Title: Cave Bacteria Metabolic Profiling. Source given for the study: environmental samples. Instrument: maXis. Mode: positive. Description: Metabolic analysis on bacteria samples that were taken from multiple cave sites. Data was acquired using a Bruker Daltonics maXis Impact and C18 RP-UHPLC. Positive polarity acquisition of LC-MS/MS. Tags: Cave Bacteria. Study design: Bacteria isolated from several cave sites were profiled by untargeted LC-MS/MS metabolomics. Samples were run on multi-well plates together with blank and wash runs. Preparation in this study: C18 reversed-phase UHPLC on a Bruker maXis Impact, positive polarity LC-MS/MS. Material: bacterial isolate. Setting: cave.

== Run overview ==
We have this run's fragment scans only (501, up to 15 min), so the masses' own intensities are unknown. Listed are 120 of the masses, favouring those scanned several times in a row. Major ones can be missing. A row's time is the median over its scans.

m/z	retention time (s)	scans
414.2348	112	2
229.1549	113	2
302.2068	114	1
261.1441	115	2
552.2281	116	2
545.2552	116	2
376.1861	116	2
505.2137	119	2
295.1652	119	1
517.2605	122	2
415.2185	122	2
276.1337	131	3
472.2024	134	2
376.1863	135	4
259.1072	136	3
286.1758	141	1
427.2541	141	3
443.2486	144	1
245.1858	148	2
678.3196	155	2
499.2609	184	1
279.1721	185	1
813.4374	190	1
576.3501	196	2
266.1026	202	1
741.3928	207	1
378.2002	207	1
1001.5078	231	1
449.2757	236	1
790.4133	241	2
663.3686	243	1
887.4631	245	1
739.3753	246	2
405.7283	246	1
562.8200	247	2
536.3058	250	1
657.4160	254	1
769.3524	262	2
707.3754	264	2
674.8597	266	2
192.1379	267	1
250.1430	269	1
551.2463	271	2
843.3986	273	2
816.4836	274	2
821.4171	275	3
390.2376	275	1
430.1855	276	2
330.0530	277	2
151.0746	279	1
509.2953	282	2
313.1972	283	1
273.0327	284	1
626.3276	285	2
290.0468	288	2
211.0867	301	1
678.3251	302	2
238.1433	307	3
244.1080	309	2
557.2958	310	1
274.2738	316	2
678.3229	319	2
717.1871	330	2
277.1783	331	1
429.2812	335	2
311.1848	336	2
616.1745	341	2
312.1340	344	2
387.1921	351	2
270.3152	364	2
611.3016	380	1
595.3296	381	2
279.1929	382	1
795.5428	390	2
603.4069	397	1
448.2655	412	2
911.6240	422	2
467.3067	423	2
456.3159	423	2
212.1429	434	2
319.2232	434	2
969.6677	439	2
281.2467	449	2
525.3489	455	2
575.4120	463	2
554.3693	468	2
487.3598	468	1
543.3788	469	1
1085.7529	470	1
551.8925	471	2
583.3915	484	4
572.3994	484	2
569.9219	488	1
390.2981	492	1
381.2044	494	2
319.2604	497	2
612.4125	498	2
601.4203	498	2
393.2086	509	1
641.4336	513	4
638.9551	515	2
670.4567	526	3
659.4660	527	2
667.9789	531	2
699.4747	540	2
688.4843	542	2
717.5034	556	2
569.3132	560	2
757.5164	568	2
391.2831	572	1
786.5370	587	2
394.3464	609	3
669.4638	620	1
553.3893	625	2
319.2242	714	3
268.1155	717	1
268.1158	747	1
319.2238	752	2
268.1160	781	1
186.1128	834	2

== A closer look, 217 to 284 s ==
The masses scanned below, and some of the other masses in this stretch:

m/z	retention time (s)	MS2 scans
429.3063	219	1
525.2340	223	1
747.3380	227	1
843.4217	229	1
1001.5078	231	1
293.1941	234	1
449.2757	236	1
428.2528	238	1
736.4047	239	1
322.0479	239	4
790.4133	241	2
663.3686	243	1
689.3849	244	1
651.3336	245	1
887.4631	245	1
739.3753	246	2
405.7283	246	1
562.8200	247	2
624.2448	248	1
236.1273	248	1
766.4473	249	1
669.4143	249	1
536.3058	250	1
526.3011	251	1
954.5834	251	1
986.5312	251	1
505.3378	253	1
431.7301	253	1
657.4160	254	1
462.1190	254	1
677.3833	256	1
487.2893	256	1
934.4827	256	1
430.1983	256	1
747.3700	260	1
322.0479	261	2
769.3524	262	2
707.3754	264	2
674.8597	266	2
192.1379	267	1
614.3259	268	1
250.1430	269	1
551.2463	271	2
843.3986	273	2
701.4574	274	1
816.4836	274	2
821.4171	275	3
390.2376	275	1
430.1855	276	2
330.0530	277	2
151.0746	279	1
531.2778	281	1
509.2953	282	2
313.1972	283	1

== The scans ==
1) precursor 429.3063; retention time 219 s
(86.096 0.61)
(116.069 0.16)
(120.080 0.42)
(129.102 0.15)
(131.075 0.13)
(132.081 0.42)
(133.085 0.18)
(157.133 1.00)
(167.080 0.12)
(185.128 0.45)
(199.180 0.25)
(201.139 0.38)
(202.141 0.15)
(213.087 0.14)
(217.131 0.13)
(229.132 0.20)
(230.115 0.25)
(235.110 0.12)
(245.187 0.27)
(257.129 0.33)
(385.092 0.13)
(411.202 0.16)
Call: By mass alone: 116.069 C5H10NO2+, 86.096 C5H12N+. Often a marker: 86.096 (leucine or isoleucine immonium); isomers are possible.

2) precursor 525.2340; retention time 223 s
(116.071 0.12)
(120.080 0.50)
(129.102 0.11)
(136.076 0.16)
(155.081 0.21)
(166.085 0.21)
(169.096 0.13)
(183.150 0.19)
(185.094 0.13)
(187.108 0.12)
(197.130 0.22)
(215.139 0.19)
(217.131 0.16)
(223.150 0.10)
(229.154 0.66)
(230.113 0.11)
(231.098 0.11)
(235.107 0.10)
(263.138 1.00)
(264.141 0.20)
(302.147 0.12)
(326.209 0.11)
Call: By mass alone: 116.071 C5H10NO2+.

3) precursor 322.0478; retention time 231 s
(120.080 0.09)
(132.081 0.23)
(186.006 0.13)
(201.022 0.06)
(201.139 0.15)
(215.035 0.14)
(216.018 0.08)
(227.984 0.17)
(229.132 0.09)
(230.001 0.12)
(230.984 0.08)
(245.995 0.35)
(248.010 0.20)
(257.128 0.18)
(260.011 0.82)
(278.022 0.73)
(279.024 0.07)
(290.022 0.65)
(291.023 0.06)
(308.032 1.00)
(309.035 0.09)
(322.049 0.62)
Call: Mass differences fit CH4O to 290.022. Tentative formulas, best first: C13H12N3O5S+, score 0.33.

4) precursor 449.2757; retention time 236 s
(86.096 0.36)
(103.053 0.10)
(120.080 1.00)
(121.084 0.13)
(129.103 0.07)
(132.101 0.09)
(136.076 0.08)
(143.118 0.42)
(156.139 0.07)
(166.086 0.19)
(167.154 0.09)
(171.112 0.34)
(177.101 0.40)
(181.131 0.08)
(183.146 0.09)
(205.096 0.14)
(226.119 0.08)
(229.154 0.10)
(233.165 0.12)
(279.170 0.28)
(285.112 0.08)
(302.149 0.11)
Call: Best ion formula, uncertain: C23H37N4O5+.
Peaks:
86.096 C5H12N+
103.053 C8H7+
120.080 C8H10N+
129.103 C6H13N2O+
132.101 C6H14NO2+
136.076 C8H10NO+
143.118 C7H15N2O+
156.139 C9H18NO+
166.086 C9H12NO2+
167.154 C10H19N2+
171.112 C8H15N2O2+
177.101 C10H13N2O+
181.131 C5H17N4O3+
205.096 C11H13N2O2+
226.119 C10H16N3O3+
229.154 C11H21N2O3+
233.165 C14H21N2O+
279.170 C15H23N2O3+ (loss of C8H14N2O2)
302.149 C16H20N3O3+ (loss of C7H17NO2)

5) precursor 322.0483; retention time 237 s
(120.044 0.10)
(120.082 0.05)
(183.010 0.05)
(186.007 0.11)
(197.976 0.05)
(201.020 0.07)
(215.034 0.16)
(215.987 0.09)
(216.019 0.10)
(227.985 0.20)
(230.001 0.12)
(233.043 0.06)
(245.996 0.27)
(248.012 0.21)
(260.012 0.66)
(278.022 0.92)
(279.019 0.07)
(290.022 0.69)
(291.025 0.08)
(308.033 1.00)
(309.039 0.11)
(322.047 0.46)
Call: Mass differences fit CH4O to 290.022. Tentative formulas, best first: C13H12N3O5S+, score 0.59. If right, neutral C13H11N3O5S, [M+H]+. Assuming C13H12N3O5S+: peaks explained: 308.033 C12H10N3O5S+, 290.022 C12H8N3O4S+, 278.022 C11H8N3O4S+, 260.012 C11H6N3O3S+, 248.012 C10H6N3O3S+, 233.043 C12H9O5+, 215.034 C12H7O4+, 120.044 C7H6NO+.

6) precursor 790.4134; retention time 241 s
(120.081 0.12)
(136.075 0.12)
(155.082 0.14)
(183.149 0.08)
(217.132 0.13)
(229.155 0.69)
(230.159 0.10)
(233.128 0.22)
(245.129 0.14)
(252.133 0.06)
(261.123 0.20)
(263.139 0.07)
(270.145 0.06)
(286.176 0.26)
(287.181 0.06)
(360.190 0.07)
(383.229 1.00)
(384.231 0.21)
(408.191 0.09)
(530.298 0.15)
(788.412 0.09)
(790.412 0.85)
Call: [M+H]+ of C41H55N7O9; probably CCC(C)C(NC(=O)C1CCCN1C(=O)CNC(=O)C1CCCN1C(=O)C(Cc1ccccc1)NC(=O)C1CCCN1C(=O)C(N)Cc1ccc(O)cc1)C(=O)O or a near isomer.
Peaks:
120.081 C8H10N+
136.075 C8H10NO+
155.082 C7H11N2O2+
183.149 C10H19N2O+
229.155 C11H21N2O3+
233.128 C13H17N2O2+
245.129 C14H17N2O2+
261.123 C14H17N2O3+
263.139 C14H19N2O3+
790.412 C41H56N7O9+ (precursor)

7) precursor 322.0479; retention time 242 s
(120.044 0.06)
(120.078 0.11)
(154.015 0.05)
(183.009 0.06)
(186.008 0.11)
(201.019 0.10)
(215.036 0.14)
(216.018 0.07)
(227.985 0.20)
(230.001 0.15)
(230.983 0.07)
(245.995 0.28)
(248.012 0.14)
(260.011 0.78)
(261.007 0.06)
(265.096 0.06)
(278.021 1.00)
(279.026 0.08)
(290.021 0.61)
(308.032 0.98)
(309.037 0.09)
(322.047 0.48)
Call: Mass differences fit CH4O to 290.021. Tentative formulas, best first: C15H13ClNO5+, score 0.18.

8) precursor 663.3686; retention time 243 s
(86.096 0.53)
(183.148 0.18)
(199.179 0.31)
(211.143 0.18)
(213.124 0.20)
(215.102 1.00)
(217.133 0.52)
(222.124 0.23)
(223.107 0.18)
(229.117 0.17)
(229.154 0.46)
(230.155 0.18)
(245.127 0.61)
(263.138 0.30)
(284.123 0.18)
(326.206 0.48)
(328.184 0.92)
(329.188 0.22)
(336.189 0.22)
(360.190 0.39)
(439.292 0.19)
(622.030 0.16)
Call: Best ion formula, uncertain: C32H51N6O9+. Another ion of the same compound would help confirm this.
Peaks:
86.096 C5H12N+
183.148 C10H19N2O+
211.143 C11H19N2O2+
213.124 C10H17N2O3+
217.133 C13H17N2O+
222.124 C11H16N3O2+
223.107 C11H15N2O3+
229.154 C11H21N2O3+

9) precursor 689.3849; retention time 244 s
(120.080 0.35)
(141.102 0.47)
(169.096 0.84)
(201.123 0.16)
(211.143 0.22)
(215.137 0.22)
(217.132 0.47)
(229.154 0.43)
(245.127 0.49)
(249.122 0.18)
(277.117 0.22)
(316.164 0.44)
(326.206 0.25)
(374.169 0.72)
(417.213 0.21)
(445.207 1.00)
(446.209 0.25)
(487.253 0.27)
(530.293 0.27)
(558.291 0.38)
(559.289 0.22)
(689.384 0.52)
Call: Tentative formulas, best first: C33H57N2O13+, score 0.13.

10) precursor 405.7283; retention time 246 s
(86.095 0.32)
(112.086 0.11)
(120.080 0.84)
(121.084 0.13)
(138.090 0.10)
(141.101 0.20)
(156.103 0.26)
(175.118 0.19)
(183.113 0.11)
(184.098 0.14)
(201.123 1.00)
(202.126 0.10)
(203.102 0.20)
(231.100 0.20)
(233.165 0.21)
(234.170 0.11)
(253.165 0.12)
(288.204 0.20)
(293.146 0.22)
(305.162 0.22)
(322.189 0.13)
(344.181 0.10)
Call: By mass alone: 86.095 C5H12N+. Often a marker: 86.095 (leucine or isoleucine immonium); isomers are possible.

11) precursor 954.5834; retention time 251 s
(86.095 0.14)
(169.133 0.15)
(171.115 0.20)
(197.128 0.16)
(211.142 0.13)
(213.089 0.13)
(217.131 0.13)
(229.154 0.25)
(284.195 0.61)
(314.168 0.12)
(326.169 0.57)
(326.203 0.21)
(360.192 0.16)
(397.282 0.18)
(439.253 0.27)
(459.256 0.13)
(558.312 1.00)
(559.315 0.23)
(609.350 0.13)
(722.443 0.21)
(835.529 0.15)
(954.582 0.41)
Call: By mass alone: 86.095 C5H12N+.

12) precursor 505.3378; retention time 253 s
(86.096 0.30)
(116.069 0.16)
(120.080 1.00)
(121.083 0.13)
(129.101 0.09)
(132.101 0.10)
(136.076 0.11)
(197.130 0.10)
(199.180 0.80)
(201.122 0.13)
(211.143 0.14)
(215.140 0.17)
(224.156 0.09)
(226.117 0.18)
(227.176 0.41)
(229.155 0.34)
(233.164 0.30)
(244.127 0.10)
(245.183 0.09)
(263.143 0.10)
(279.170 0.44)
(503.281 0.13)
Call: By mass alone: 116.069 C5H10NO2+, 86.096 C5H12N+.

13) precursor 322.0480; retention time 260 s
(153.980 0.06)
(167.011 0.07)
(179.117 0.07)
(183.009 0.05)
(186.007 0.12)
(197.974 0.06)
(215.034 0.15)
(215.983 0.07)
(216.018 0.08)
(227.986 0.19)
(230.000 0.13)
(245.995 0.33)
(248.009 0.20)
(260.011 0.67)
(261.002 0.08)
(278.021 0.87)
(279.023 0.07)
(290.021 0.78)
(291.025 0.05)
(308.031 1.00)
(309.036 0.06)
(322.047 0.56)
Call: Mass differences fit CH4O to 290.021. Tentative formulas, best first: C15H13ClNO5+, score 0.10.

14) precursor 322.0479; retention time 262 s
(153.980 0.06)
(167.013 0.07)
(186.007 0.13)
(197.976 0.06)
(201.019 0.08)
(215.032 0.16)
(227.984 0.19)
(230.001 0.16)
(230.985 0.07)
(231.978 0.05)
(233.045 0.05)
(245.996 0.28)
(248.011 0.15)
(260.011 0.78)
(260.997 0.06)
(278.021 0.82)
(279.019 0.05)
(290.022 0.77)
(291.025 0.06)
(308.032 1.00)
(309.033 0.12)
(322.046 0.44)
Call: Mass differences fit CH4O to 290.022. Tentative formulas, best first: C13H12N3O5S+, score 0.42.

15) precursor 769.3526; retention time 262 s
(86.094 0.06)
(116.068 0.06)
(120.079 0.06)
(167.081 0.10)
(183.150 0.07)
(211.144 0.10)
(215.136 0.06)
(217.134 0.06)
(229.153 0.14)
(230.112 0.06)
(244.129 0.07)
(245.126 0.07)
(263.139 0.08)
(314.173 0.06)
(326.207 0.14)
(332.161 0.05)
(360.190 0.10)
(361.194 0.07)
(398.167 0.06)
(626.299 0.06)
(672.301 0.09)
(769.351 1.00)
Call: Ion C39H50N6NaO9+, likely [M+Na]+ of C39H50N6O9; structure open. Class: Polypeptides. Another ion of the same compound would help confirm this.
Peaks:
183.150 C10H19N2O+
215.136 C8H20N2NaO3+
217.134 C13H17N2O+
769.351 C39H50N6NaO9+ (precursor)

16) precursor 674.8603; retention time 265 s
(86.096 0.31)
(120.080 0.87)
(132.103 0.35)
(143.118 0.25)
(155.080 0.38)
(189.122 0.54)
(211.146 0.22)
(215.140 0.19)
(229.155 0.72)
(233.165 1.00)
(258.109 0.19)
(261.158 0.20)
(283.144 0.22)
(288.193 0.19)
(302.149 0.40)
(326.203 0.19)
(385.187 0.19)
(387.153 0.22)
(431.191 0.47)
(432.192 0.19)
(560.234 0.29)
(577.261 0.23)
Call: By mass alone: 86.096 C5H12N+. Often a marker: 86.096 (leucine or isoleucine immonium); isomers are possible.

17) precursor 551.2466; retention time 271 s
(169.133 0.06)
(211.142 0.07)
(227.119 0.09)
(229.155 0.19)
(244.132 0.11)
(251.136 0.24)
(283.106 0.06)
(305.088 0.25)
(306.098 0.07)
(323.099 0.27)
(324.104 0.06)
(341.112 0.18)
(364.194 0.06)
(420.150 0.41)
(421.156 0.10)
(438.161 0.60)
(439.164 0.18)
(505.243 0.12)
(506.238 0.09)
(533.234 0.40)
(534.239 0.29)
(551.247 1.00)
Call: Ion C27H36N4NaO7+, likely [M+Na]+ of C27H36N4O7; structure open.
Peaks:
227.119 C14H15N2O+
420.150 C21H23N3NaO5+ (loss of C6H13NO2)
505.243 C26H34N4NaO5+ (loss of CH2O2)
533.234 C27H34N4NaO6+ (loss of H2O)
551.247 C27H36N4NaO7+ (precursor)

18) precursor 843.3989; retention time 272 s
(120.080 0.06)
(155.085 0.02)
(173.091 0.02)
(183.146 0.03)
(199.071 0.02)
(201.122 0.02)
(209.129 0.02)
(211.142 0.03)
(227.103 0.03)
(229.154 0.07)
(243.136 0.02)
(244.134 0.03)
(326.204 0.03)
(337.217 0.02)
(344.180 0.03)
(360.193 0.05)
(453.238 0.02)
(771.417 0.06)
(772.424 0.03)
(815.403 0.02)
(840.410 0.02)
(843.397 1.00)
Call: Ion C41H56N8NaO10+, likely [M+Na]+ of C41H56N8O10; structure open. Another ion of the same compound would help confirm this.
Peaks:
183.146 C8H20N2NaO+
815.403 C40H56N8NaO9+ (loss of CO)
843.397 C41H56N8NaO10+ (precursor)

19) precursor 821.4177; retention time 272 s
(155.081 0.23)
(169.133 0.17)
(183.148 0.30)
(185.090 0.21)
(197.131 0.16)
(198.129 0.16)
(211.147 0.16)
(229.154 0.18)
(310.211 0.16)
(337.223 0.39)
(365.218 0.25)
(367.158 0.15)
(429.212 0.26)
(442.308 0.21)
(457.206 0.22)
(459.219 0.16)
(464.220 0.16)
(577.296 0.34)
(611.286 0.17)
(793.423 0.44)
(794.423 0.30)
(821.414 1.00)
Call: Elutes with scan 18, and the two masses fit one molecule, C41H56N8O10, as [M+Na]+ there and [M+H]+ here. So this ion is probably C41H57N8O10+.
Peaks:
155.081 C7H11N2O2+
169.133 C9H17N2O+
793.423 C40H57N8O9+ (loss of CO)
821.414 C41H57N8O10+ (precursor)

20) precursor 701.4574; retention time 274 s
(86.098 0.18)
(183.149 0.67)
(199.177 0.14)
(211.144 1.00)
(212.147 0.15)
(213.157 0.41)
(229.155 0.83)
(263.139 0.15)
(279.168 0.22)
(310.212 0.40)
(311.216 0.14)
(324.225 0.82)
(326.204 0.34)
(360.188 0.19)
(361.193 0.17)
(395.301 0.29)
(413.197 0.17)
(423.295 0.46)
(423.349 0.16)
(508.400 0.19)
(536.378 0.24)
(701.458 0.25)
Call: By mass alone: 86.098 C5H12N+. Often a marker: 86.098 (leucine or isoleucine immonium); isomers are possible.

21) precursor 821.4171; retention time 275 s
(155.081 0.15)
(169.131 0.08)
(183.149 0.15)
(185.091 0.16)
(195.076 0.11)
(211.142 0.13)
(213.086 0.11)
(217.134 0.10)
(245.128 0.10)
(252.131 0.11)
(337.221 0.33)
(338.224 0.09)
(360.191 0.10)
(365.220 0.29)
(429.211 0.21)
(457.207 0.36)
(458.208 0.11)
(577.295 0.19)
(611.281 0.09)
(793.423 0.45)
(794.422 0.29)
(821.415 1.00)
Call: Appears at about the same time as scan 18, and the two masses fit one molecule, C41H56N8O10, as [M+Na]+ there and [M+H]+ here. So this ion is probably C41H57N8O10+.
Peaks:
155.081 C7H11N2O2+
183.149 C10H19N2O+
195.076 C9H11N2O3+
217.134 C13H17N2O+
252.131 C7H18N5O5+
793.423 C40H57N8O9+ (loss of CO)
821.415 C41H57N8O10+ (precursor)

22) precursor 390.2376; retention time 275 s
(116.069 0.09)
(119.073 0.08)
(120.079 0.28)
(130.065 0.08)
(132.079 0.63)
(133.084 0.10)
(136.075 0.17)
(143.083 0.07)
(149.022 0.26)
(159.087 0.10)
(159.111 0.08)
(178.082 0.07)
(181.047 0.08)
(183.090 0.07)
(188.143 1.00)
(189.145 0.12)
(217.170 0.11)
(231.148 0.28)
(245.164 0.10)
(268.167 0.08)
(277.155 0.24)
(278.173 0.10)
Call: Best ion formula, uncertain: C21H32N3O4+. A better scan would help confirm this.
Peaks:
116.069 C5H10NO2+
120.079 C8H10N+
130.065 C9H8N+
132.079 C9H10N+
136.075 C8H10NO+
143.083 C6H11N2O2+
159.111 C7H15N2O2+
178.082 C5H12N3O4+
188.143 C13H18N+
217.170 C14H21N2+ (loss of C7H11NO4)
231.148 C14H19N2O+ (loss of C7H13NO3)
245.164 C15H21N2O+ (loss of C6H11NO3)
277.155 C15H21N2O3+ (loss of C6H11NO)
278.173 C16H24NO3+ (loss of C5H8N2O)

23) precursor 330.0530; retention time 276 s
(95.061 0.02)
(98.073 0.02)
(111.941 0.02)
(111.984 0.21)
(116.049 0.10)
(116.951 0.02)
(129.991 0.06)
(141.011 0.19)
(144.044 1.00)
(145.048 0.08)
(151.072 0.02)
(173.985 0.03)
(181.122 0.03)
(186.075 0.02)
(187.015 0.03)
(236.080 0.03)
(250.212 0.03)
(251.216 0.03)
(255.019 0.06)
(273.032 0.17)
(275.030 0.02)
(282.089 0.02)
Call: [M+H]+ of C15H11N3O4S, probably Indolokine A3, O=C(O)CNC(=O)c1csc(C(=O)c2c[nH]c3ccccc23)n1. Class: Carboxylic acids and derivatives.
Peaks:
111.984 C4H2NOS+
116.049 C8H6N+ (*c1c[nH]c2ccccc12)
141.011 C5H5N2OS+ (loss of C10H7NO3)
144.044 C9H6NO+ (*C(=O)c1c[nH]c2ccccc12)
273.032 C13H9N2O3S+ (loss of C2H3NO)
Chance of each structure for C15H11N3O4S [M+H]+:
Indolokine A3, O=C(O)CNC(=O)c1csc(C(=O)c2c[nH]c3ccccc23)n1 (0.76)
none of these (0.24)

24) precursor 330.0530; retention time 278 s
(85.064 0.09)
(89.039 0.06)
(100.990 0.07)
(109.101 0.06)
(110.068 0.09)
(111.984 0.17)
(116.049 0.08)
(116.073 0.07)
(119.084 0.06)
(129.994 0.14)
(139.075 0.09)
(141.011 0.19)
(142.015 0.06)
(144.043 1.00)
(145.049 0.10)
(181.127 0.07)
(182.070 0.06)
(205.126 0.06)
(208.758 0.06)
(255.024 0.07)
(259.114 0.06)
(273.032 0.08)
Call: Tentatively Indolokine A3, O=C(O)CNC(=O)c1csc(C(=O)c2c[nH]c3ccccc23)n1 (C15H11N3O4S, [M+H]+).
Peaks:
89.039 C7H5+
111.984 C4H2NOS+
116.049 C8H6N+
129.994 C4H4NO2S+
141.011 C5H5N2OS+ (loss of C10H7NO3)
144.043 C9H6NO+ (loss of C6H6N2O3S)
182.070 C11H8N3+ (loss of C4H4O4S)
255.024 C13H7N2O2S+ (loss of C2H5NO2)
273.032 C13H9N2O3S+ (loss of C2H3NO)
Chance of each structure for C15H11N3O4S [M+H]+:
Indolokine A3, O=C(O)CNC(=O)c1csc(C(=O)c2c[nH]c3ccccc23)n1 (0.68)
none of these (0.32)

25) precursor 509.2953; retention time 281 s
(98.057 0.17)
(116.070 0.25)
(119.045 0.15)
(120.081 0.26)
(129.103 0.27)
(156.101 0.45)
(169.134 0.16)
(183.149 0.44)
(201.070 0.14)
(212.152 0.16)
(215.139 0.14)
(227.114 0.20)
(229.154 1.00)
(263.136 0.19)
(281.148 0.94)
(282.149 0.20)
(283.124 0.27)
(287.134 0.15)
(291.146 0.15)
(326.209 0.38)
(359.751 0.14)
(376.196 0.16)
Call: Ion C25H41N4O7+, likely [M+H]+ of C25H40N4O7; structure open. A better scan would help confirm this.
Peaks:
116.070 C5H10NO2+
119.045 C3H7N2O3+
120.081 C8H10N+
129.103 C6H13N2O+
169.134 C9H17N2O+
183.149 C10H19N2O+
215.139 C10H19N2O3+
229.154 C11H21N2O3+
263.136 C9H19N4O5+
283.124 C8H19N4O7+
287.134 C11H19N4O5+

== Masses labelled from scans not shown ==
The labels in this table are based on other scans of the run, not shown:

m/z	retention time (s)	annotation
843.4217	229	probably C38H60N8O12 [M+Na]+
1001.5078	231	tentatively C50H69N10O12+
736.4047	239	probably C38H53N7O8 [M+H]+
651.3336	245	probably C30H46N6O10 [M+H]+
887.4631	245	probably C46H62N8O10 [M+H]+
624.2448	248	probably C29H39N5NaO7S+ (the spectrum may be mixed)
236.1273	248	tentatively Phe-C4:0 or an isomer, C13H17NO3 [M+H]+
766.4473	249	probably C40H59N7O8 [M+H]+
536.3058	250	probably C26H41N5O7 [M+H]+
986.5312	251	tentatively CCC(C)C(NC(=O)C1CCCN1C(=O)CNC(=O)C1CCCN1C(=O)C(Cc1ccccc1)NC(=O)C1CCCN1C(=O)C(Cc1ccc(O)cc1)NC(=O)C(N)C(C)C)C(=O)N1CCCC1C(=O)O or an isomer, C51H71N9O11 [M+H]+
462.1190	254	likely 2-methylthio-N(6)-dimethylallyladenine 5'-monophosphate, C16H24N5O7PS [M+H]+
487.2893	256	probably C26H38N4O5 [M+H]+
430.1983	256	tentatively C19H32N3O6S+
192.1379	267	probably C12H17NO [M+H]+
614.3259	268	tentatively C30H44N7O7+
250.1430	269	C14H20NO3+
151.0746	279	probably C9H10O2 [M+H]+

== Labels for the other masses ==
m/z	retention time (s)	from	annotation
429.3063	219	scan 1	unlabelled
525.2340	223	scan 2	unlabelled
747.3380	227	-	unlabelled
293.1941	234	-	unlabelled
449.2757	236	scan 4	tentatively C23H37N4O5+
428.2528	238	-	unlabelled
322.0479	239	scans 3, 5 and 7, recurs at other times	unlabelled (perhaps background, or a peak's tail)
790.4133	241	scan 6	likely CCC(C)C(NC(=O)C1CCCN1C(=O)CNC(=O)C1CCCN1C(=O)C(Cc1ccccc1)NC(=O)C1CCCN1C(=O)C(N)Cc1ccc(O)cc1)C(=O)O or an isomer, C41H55N7O9 [M+H]+
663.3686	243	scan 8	tentatively C32H51N6O9+
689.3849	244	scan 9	unlabelled
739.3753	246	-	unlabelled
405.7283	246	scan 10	unlabelled
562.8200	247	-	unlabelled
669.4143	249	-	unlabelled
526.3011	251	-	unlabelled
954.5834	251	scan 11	unlabelled
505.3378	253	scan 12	unlabelled
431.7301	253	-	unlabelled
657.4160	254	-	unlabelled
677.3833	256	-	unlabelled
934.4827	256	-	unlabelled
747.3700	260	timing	probably [M+H]+ of the molecule that gives 769.3524 (C39H50N6O9)
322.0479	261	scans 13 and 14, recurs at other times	unlabelled (perhaps background, or a peak's tail)
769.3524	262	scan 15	probably C39H50N6O9 [M+Na]+
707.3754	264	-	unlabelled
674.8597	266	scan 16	unlabelled
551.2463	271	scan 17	probably C27H36N4O7 [M+Na]+
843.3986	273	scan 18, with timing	probably [M+Na]+ of the molecule that gives 821.4171 (C41H56N8O10)
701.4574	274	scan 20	unlabelled
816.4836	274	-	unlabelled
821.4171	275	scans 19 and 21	probably C41H56N8O10 [M+H]+
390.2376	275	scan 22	tentatively C21H32N3O4+
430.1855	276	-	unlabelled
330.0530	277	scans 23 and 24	likely Indolokine A3, C15H11N3O4S [M+H]+
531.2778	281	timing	probably [M+Na]+ of the molecule that gives 509.2953 (C25H40N4O7)
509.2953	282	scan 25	probably C25H40N4O7 [M+H]+
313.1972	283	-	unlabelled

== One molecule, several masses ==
- At 262 s, 2 masses probably come from one molecule, C39H50N6O9: 769.3524 [M+Na]+ and 747.3700 [M+H]+.
- At 275 s, 2 masses probably come from one molecule, C41H56N8O10: 821.4171 [M+H]+ and 843.3986 [M+Na]+.
- At 282 s, 2 masses probably come from one molecule, C25H40N4O7: 509.2953 [M+H]+ and 531.2778 [M+Na]+.